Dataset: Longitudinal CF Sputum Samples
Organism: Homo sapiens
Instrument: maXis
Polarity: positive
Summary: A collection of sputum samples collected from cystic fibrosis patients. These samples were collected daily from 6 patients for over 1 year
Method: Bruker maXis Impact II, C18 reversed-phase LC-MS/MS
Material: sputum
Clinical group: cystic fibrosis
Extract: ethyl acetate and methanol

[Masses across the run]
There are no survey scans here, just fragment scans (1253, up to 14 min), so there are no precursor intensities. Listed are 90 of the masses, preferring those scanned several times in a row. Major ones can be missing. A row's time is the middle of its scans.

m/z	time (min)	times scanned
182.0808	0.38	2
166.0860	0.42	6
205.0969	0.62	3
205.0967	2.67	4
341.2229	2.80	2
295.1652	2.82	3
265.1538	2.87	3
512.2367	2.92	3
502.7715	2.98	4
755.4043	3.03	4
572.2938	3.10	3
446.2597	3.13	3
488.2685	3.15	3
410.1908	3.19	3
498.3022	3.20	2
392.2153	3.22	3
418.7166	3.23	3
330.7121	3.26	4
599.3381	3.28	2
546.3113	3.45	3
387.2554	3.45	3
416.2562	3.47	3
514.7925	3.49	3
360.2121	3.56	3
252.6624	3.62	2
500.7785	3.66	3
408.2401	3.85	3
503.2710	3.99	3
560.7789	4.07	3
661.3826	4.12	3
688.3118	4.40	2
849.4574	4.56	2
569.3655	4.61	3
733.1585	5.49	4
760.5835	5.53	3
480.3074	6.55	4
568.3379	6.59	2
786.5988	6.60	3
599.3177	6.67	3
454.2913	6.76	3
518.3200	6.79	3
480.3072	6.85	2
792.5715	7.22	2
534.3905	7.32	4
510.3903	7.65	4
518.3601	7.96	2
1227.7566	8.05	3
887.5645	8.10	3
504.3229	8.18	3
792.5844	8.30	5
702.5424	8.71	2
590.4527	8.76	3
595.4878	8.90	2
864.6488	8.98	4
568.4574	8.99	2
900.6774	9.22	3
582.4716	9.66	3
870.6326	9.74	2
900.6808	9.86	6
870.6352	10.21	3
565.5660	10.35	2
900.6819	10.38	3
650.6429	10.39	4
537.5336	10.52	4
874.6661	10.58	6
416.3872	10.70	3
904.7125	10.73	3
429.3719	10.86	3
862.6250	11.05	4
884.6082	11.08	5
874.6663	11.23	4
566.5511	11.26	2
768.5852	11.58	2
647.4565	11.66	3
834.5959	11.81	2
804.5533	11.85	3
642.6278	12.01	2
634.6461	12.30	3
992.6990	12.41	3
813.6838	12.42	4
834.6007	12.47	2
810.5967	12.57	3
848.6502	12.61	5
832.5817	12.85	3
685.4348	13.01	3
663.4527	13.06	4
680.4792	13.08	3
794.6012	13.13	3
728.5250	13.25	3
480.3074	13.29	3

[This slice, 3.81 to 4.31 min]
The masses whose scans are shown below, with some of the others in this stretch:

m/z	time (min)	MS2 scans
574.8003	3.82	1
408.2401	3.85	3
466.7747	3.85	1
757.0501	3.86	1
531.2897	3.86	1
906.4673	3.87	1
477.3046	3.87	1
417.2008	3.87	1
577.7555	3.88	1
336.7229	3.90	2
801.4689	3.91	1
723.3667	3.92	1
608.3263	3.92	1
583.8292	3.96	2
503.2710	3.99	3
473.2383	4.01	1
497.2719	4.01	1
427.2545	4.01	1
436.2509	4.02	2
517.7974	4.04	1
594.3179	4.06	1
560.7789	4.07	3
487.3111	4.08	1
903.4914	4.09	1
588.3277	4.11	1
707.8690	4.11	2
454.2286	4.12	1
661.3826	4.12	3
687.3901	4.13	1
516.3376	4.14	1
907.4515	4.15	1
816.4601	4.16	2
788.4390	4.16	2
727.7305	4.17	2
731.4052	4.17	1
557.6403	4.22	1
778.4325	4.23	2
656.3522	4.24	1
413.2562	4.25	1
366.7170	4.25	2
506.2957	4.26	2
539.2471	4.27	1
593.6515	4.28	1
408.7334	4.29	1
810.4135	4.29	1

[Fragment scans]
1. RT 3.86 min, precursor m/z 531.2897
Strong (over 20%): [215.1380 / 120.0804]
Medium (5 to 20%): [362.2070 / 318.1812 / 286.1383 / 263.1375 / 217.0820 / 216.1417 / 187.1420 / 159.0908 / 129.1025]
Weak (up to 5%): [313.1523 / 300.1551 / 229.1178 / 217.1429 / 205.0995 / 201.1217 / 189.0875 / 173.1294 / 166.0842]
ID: Low-mass fragments fit 159.0908 C10H11N2+, 129.1025 C6H13N2O+, 120.0804 C8H10N+. No confident formula. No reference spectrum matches.

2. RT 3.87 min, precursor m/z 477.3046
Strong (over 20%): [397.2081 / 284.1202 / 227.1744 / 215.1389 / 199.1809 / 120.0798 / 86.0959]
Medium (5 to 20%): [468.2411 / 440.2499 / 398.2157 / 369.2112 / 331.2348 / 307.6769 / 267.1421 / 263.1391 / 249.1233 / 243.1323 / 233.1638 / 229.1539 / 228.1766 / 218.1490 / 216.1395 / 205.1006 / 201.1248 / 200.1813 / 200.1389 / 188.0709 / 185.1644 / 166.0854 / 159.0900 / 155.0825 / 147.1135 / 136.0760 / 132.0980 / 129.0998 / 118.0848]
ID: Low-mass fragments fit 136.0760 C8H10NO+, 120.0798 C8H10N+, 86.0959 C5H12N+. No confident formula. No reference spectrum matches.

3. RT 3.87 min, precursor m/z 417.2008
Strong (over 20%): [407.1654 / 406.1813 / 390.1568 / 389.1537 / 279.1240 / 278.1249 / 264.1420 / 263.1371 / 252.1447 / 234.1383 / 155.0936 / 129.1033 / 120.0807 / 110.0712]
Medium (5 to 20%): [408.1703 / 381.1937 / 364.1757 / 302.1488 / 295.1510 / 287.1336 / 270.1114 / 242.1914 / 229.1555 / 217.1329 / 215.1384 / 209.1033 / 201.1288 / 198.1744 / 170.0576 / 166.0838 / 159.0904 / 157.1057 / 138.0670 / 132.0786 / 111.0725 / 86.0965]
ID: Low-mass fragments fit 120.0807 C8H10N+, 86.0965 C5H12N+. No confident formula. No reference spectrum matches.

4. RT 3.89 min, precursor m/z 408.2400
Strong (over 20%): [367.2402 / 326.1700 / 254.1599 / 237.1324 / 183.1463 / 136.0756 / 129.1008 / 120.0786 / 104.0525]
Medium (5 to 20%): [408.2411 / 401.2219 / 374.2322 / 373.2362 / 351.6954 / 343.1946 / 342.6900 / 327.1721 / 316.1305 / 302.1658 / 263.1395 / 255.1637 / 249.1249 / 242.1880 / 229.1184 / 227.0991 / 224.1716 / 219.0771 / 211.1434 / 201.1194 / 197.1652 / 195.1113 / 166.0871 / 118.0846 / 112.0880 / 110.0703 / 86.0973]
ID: Low-mass fragments fit 136.0756 C8H10NO+, 110.0703 C5H8N3+. No confident formula. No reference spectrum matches.

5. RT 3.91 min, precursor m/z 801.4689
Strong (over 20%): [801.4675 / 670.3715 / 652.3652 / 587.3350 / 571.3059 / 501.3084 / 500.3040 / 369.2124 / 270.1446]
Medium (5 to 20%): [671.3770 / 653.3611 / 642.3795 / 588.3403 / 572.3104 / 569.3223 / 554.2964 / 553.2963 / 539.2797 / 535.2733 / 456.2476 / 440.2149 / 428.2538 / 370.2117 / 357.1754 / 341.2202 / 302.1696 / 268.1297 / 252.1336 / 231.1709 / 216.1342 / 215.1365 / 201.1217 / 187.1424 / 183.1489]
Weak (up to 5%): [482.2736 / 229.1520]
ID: Ion formula probably C36H65N8O12+. Confidence 0.56.
Peak formulas, by exact mass: 801.4675 precursor; 642.3795 C29H52N7O9+ (C7H13NO3 lost); 587.3350 C21H47N8O11+; 569.3223 C21H45N8O10+; 554.2964 C28H44NO10+; 370.2117 C21H28N3O3+; 302.1696 C13H24N3O5+; 252.1336 C12H18N3O3+; 231.1709 C11H23N2O3+; 216.1342 C9H18N3O3+; 183.1489 C10H19N2O+

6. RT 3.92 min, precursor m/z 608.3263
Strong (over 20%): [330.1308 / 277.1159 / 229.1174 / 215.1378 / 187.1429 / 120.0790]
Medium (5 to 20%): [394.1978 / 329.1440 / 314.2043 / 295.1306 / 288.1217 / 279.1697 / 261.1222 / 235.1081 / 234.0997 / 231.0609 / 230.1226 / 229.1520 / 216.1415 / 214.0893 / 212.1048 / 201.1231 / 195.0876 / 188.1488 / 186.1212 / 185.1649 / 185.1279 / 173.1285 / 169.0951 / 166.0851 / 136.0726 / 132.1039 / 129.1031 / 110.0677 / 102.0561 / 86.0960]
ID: Ion formula probably C29H46N5O9+. A better scan would help confirm this. Confidence 0.65.
Peak formulas, by exact mass: 329.1440 C13H21N4O6+; 314.2043 C10H28N5O6+; 288.1217 C16H18NO4+; 279.1697 C15H23N2O3+; 261.1222 C14H17N2O3+; 235.1081 C12H15N2O3+; 231.0609 C8H11N2O6+; 229.1174 C10H17N2O4+; 215.1378 C10H19N2O3+; 201.1231 C9H17N2O3+; 195.0876 C8H11N4O2+; 185.1649 C10H21N2O+; 185.1279 C9H17N2O2+; 173.1285 C8H17N2O2+; 166.0851 C9H12NO2+; 86.0960 C5H12N+

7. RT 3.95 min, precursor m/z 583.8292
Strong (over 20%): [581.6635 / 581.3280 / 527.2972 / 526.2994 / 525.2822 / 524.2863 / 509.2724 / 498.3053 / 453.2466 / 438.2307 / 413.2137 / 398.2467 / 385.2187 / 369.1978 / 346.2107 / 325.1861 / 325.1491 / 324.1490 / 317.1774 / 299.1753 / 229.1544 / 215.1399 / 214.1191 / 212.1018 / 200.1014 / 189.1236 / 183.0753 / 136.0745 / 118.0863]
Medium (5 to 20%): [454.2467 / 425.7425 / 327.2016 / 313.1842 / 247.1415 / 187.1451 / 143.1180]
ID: Low-mass fragments fit 143.1180 C7H15N2O+, 118.0863 C5H12NO2+. No confident formula. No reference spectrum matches.

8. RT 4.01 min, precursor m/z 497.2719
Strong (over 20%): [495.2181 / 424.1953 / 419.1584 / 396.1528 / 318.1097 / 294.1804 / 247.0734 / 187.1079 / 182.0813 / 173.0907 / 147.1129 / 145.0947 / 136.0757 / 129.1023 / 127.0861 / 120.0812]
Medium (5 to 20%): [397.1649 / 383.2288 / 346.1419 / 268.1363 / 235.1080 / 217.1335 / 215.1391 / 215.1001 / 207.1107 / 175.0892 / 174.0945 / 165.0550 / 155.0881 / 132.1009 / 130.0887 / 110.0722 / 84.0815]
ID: Low-mass fragments fit 136.0757 C8H10NO+, 129.1023 C6H13N2O+, 120.0812 C8H10N+, 84.0815 C5H10N+. No confident formula. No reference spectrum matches.

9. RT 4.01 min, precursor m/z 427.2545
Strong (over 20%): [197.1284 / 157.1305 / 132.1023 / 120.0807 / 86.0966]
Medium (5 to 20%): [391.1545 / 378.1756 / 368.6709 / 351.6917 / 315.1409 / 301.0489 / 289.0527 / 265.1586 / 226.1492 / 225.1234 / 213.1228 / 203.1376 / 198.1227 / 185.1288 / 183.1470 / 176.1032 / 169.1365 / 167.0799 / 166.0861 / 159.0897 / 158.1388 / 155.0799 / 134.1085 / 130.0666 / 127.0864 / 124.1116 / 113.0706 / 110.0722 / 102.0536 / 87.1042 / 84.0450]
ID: Ion formula probably C20H35N4O6+. A better scan would help confirm this. Confidence 0.75.
Peak formulas, by exact mass: 225.1234 C11H17N2O3+; 213.1228 C10H17N2O3+; 203.1376 C9H19N2O3+; 198.1227 C9H16N3O2+; 197.1284 C10H17N2O2+; 185.1288 C9H17N2O2+; 176.1032 C6H14N3O3+; 166.0861 C9H12NO2+; 132.1023 C6H14NO2+; 127.0864 C6H11N2O+; 124.1116 C8H14N+; 120.0807 C8H10N+; 113.0706 C5H9N2O+; 86.0966 C5H12N+; 84.0450 C4H6NO+

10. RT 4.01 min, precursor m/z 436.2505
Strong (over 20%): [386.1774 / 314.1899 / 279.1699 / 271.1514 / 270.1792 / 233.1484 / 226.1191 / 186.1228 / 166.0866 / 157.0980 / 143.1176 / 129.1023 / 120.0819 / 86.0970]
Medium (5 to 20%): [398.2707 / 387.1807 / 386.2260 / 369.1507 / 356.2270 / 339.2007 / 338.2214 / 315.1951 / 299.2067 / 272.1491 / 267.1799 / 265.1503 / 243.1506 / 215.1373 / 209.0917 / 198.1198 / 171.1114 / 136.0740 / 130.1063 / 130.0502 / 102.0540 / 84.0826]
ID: Low-mass fragments fit 166.0866 C9H12NO2+, 143.1176 C7H15N2O+, 130.0502 C5H8NO3+, 129.1023 C6H13N2O+, 102.0540 C4H8NO2+, 86.0970 C5H12N+. No confident formula. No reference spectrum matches.

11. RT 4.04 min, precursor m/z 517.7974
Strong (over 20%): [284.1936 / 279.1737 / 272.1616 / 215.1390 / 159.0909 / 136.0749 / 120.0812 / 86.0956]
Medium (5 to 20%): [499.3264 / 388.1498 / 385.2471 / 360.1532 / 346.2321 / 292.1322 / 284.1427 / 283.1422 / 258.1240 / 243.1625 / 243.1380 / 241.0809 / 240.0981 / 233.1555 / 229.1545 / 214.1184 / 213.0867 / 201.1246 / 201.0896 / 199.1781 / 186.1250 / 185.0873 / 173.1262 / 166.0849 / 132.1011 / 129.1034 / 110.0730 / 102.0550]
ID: Low-mass fragments fit 159.0909 C10H11N2+, 120.0812 C8H10N+, 102.0550 C4H8NO2+, 86.0956 C5H12N+. No confident formula. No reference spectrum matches.

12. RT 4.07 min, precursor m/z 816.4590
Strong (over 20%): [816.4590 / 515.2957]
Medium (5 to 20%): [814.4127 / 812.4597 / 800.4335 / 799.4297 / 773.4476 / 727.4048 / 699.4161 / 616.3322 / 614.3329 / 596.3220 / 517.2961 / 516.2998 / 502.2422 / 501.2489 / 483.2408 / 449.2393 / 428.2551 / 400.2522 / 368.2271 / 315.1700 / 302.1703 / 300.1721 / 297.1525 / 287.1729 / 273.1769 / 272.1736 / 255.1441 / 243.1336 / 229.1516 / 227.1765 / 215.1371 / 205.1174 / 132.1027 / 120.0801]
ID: Mass differences fit NH3 to 799.4297. Low-mass fragments fit 120.0801 C8H10N+. No confident formula. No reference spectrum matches.

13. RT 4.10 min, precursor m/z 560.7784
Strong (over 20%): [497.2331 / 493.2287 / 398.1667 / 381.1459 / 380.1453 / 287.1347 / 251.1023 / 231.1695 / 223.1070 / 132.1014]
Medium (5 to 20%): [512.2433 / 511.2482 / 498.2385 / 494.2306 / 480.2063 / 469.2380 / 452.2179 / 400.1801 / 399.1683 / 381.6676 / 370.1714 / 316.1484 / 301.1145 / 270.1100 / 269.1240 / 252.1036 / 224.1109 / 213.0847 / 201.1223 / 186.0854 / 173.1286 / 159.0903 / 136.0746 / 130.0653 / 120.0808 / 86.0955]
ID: Low-mass fragments fit 130.0653 C9H8N+, 120.0808 C8H10N+, 86.0955 C5H12N+. No confident formula. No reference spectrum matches.

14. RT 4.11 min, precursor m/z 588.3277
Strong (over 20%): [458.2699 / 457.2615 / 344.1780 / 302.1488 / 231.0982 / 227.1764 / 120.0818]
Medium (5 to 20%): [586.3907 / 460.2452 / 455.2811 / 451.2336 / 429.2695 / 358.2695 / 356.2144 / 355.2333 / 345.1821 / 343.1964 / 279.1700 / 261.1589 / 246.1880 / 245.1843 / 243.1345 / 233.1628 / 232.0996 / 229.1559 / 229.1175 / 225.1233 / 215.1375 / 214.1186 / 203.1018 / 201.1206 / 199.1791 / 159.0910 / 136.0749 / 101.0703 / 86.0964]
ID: Low-mass fragments fit 159.0910 C10H11N2+, 101.0703 C4H9N2O+, 86.0964 C5H12N+. No confident formula. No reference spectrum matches.

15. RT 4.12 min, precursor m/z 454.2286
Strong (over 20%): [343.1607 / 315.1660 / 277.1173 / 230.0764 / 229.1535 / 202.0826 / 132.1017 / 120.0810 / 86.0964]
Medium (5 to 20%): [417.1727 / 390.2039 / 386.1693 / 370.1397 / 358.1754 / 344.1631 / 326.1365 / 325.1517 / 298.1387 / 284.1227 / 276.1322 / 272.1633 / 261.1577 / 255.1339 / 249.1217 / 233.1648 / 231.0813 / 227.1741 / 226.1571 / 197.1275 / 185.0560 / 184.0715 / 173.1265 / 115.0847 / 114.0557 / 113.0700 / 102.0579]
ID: Low-mass fragments fit 132.1017 C6H14NO2+, 120.0810 C8H10N+, 113.0700 C5H9N2O+, 86.0964 C5H12N+. Tentative formulas, best first: C20H32N5O7+ 0.09. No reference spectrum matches.

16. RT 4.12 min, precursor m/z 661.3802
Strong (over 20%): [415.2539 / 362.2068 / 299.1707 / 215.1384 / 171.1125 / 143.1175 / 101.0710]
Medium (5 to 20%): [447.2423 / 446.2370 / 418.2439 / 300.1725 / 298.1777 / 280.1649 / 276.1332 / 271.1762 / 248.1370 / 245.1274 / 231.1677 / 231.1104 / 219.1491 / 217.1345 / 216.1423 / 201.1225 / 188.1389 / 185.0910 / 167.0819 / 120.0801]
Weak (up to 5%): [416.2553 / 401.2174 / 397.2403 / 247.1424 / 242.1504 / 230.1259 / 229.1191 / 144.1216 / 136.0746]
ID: Low-mass fragments fit 120.0801 C8H10N+, 101.0710 C4H9N2O+. No confident formula. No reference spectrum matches.

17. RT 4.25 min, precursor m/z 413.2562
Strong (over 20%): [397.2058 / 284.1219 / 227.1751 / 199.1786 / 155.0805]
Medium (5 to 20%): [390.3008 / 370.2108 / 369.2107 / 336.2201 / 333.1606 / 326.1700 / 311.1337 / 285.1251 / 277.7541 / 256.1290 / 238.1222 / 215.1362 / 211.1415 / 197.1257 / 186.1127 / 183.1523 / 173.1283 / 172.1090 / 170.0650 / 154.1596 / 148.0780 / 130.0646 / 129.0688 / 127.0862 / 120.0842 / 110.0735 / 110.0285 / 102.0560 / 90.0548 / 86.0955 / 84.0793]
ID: Low-mass fragments fit 173.1283 C8H17N2O2+, 130.0646 C9H8N+, 90.0548 C3H8NO2+, 86.0955 C5H12N+. No confident formula. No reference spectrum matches.

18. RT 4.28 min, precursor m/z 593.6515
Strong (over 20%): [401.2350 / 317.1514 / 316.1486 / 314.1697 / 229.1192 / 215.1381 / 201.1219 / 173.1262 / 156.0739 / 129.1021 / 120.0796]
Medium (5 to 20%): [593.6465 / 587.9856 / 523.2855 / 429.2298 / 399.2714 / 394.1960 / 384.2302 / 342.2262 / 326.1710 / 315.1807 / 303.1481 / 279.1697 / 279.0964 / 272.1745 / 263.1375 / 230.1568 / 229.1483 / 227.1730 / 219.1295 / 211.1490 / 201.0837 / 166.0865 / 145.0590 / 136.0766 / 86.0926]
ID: Low-mass fragments fit 166.0865 C9H12NO2+, 129.1021 C6H13N2O+. No confident formula. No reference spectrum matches.

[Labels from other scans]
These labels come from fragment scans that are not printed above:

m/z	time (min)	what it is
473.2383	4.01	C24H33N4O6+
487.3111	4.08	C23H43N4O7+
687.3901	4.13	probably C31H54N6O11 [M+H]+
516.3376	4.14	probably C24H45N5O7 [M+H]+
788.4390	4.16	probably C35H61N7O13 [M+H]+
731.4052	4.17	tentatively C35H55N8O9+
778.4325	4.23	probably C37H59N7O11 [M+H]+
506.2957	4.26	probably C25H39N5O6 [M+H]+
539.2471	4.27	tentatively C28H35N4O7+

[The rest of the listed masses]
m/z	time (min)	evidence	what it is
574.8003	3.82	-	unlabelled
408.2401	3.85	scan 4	unlabelled
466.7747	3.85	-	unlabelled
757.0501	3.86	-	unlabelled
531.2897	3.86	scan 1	unlabelled
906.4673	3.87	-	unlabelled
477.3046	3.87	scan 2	unlabelled
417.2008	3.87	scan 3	unlabelled
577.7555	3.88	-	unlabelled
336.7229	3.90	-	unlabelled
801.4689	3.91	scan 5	tentatively C36H65N8O12+
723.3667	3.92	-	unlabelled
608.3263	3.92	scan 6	tentatively C29H46N5O9+
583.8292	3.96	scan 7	unlabelled
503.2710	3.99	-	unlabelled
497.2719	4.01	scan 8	unlabelled
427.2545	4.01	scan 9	tentatively C20H35N4O6+
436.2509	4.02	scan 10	unlabelled
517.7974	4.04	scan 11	unlabelled
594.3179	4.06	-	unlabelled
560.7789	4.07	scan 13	unlabelled
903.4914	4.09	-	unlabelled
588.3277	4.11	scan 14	unlabelled
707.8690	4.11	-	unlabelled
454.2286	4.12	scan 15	unlabelled
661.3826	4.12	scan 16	unlabelled
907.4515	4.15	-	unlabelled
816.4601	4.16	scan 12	unlabelled
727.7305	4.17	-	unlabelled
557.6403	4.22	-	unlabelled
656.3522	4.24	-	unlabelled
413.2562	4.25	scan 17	unlabelled
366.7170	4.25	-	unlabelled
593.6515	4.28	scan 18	unlabelled
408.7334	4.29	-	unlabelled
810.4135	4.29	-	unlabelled